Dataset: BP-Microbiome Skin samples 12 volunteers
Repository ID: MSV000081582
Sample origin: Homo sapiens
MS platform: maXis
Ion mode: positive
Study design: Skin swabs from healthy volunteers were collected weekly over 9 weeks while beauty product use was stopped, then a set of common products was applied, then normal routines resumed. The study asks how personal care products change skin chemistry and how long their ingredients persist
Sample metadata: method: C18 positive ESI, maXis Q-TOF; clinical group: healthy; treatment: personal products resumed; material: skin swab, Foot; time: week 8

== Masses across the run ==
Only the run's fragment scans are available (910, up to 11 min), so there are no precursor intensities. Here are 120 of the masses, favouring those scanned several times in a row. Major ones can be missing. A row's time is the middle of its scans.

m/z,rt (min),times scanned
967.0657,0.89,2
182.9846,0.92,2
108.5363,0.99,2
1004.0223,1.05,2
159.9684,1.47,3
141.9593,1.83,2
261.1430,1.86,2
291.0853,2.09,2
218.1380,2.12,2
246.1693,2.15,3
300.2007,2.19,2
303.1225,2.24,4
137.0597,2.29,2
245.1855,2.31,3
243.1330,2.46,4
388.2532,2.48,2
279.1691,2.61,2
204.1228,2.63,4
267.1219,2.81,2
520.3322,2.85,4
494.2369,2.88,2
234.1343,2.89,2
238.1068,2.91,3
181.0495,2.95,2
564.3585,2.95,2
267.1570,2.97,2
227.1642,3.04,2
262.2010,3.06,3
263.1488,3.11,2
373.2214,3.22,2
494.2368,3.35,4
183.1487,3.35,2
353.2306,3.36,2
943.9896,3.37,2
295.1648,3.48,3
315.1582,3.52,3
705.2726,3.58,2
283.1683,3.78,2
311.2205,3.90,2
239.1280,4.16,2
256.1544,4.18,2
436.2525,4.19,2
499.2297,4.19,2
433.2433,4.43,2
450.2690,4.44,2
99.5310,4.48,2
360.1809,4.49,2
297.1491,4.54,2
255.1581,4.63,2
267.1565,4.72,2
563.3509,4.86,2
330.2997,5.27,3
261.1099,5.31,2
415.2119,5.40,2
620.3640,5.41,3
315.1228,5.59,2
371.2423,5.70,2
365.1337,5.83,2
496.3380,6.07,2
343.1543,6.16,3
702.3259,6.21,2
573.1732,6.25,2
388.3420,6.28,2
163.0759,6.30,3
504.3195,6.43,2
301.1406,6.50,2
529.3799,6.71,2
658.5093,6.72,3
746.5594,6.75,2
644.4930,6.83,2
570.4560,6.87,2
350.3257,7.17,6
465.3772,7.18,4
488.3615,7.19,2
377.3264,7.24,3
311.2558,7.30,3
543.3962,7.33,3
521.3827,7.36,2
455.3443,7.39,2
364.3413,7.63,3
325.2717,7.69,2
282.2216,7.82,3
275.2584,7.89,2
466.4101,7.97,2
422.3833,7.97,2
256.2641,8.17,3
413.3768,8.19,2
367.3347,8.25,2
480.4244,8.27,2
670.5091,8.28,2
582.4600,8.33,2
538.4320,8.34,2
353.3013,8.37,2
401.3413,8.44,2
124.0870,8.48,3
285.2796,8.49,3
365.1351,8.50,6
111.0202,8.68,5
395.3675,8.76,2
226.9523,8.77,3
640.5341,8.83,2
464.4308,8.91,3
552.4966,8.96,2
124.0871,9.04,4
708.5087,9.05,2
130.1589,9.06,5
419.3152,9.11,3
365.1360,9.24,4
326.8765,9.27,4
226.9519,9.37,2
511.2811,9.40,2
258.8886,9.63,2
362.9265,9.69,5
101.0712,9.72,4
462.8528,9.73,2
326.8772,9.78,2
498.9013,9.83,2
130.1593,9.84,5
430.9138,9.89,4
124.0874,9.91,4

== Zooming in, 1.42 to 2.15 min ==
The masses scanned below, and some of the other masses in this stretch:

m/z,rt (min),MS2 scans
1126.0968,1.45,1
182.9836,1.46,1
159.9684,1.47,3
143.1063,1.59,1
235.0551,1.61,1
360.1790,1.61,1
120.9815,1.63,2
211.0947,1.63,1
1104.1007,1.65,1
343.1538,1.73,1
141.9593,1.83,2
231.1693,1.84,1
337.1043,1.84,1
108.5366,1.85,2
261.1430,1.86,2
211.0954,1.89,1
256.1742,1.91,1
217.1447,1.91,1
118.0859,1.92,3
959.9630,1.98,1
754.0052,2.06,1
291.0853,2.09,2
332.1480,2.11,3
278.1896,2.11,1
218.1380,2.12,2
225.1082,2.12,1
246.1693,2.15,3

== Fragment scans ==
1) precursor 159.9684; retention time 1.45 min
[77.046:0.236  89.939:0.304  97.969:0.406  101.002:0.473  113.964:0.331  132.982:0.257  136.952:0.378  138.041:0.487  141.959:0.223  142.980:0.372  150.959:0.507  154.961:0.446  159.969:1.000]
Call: Best ion formula, uncertain: C4H2NO4S+. This scan alone may not settle the call. Much of the strong signal is not assigned to this ion.

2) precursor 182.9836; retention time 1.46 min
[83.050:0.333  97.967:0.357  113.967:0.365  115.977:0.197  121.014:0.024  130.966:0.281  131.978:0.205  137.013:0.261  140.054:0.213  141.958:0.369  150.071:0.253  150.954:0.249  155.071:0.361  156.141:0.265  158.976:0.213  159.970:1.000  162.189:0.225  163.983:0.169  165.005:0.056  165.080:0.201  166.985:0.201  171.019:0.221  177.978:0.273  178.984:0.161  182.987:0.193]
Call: Likely inorganic or metal-containing ion. This scan alone may not settle the call. Confidence 0.75.

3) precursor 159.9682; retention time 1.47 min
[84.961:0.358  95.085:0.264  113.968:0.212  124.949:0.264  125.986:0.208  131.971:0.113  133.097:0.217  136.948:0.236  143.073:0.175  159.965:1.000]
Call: Likely inorganic or metal-containing ion. This scan alone may not settle the call. Confidence 0.73.

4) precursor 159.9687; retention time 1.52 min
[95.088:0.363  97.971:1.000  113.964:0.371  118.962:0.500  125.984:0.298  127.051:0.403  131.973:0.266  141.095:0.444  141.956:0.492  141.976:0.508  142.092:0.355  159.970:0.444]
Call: Best ion formula, uncertain: C4H2NO4S+. This scan alone may not settle the call.

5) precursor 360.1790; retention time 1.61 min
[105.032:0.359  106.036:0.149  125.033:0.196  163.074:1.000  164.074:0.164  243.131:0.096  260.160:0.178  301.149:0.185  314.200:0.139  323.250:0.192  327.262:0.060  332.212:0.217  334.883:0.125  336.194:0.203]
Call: Best ion formula, uncertain: C20H26NO5+. This scan alone may not settle the call. Confidence 0.69.
Fragment ions:
  163.074 C10H11O2+
  105.032 C7H5O+

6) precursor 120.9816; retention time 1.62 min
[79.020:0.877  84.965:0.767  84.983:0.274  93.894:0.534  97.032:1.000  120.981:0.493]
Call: Likely inorganic or metal-containing ion. This scan alone may not settle the call. Confidence 0.72.

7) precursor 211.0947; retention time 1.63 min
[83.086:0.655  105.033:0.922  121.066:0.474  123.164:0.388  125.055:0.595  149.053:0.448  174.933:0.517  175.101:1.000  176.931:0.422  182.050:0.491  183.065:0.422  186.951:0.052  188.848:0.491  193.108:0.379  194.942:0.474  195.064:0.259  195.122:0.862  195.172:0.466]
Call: The ion is C11H15O4+. This scan alone may not settle the call. Much of the strong signal is not assigned to this ion.

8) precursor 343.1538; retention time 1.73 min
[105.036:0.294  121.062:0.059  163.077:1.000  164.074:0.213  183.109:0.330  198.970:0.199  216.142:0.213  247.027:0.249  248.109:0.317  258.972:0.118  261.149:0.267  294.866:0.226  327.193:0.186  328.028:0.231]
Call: Best ion formula, uncertain: C20H23O5+. Much of the strong signal is not assigned to this ion.

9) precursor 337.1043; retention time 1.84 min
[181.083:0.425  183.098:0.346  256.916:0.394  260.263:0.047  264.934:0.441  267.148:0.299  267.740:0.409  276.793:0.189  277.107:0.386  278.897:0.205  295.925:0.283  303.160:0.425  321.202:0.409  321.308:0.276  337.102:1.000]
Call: The ion is C18H18NaO5+. Another ion of the same compound would help confirm this. Much of the strong signal is not assigned to this ion.

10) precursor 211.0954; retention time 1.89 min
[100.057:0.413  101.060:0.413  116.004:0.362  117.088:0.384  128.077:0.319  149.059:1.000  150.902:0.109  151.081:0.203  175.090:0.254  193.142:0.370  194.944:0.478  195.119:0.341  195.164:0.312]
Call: Best ion formula, uncertain: C11H15O4+. This scan alone may not settle the call. Much of the strong signal is not assigned to this ion.

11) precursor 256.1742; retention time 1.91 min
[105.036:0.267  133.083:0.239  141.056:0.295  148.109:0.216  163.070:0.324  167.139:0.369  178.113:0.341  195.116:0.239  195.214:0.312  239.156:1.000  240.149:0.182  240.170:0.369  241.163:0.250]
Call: The ion is C10H26NO6+. This scan alone may not settle the call. Much of the strong signal is not assigned to this ion.

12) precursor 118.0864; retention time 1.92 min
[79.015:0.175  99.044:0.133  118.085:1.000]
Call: Best ion formula, uncertain: C5H12NO2+. This scan alone may not settle the call.

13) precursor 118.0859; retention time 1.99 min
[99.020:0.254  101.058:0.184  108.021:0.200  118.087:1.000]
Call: Best ion formula, uncertain: C5H12NO2+.

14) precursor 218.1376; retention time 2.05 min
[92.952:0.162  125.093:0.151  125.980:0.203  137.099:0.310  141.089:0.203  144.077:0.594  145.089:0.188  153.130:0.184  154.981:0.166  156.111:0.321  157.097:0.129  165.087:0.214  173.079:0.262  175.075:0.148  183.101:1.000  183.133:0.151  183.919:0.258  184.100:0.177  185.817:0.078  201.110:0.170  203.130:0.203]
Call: The ion is C10H20NO4+. This scan alone may not settle the call. Much of the strong signal is not assigned to this ion.

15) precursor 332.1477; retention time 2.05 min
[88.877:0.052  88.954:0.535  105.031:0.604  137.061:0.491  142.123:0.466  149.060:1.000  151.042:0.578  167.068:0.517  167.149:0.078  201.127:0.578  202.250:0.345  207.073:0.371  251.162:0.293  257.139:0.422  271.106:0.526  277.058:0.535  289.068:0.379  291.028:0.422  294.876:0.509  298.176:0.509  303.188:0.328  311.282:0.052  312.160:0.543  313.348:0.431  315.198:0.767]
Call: Best ion formula, uncertain: C18H22NO5+. This scan alone may not settle the call. Much of the strong signal is not assigned to this ion.

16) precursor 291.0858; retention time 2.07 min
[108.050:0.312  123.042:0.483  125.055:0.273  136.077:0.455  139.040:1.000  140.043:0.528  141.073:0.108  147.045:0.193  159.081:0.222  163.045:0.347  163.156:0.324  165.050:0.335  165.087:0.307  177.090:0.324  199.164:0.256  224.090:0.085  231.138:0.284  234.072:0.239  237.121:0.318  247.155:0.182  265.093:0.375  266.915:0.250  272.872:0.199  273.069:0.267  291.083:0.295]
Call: Ion C15H15O6+, likely [M+H]+ of C15H14O6; structure open. Much of the strong signal is not assigned to this ion.

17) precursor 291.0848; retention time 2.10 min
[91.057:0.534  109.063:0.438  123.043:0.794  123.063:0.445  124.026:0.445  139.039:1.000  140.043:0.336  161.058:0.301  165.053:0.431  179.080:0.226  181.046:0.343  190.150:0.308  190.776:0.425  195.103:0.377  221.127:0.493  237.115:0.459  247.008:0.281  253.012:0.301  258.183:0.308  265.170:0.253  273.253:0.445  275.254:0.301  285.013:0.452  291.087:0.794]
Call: The ion is C15H15O6+. This scan alone may not settle the call. Much of the strong signal is not assigned to this ion.

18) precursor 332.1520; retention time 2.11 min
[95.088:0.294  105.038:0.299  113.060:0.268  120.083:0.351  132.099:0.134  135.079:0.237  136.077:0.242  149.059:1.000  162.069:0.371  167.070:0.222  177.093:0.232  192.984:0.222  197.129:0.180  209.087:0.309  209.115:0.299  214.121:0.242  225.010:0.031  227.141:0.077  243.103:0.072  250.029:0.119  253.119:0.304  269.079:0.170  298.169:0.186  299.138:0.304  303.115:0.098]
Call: Ion C18H22NO5+, likely [M+H]+ of C18H21NO5; structure open. This scan alone may not settle the call. Confidence 0.70.
Fragment ions:
  269.079 C16H13O4+
  243.103 C15H15O3+ (C3H7NO2 lost)
  227.141 C16H19O+
  214.121 C14H16NO+
  209.115 C12H17O3+
  167.070 C9H11O3+
  149.059 C9H9O2+
  136.077 C8H10NO+
  135.079 C9H11O+
  113.060 C6H9O2+

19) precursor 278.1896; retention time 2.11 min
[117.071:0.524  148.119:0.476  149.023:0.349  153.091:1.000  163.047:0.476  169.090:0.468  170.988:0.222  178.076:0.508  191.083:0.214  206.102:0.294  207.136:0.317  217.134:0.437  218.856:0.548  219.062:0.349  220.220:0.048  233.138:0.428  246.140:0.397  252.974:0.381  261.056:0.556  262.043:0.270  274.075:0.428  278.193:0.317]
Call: Best ion formula, uncertain: C20H24N+. This scan alone may not settle the call. Much of the strong signal is not assigned to this ion.

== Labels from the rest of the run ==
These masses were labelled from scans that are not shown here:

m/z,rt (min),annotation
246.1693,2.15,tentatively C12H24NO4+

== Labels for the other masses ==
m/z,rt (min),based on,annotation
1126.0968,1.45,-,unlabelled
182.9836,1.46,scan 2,probably an inorganic or metal-containing ion
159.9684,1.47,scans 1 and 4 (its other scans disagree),tentatively C4H2NO4S+ (the spectrum may be mixed)
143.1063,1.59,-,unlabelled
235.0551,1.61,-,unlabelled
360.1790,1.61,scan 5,tentatively C20H26NO5+
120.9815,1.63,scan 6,probably an inorganic or metal-containing ion
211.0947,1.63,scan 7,probably C11H15O4+ (the spectrum may be mixed)
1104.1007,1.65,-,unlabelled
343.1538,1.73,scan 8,tentatively C20H23O5+ (the spectrum may be mixed)
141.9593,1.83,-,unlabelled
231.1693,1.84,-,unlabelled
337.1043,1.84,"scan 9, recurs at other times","probably C18H18NaO5+ (the spectrum may be mixed) (perhaps background, or a peak's tail)"
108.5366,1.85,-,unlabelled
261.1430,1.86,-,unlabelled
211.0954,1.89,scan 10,tentatively C11H15O4+ (the spectrum may be mixed)
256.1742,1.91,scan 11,"probably C10H26NO6+ (the spectrum may be mixed), in a PEG-type series, so probably a contaminant"
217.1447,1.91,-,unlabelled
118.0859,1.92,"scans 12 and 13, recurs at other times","tentatively C5H12NO2+ (perhaps background, or a peak's tail)"
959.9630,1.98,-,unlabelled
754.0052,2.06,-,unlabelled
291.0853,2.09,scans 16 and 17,probably C15H14O6 [M+H]+ (the spectrum may be mixed)
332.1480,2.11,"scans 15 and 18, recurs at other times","probably C18H21NO5 [M+H]+ (perhaps background, or a peak's tail)"
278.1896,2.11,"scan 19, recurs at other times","tentatively C20H24N+ (the spectrum may be mixed) (perhaps background, or a peak's tail)"
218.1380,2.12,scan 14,probably C10H20NO4+ (the spectrum may be mixed)
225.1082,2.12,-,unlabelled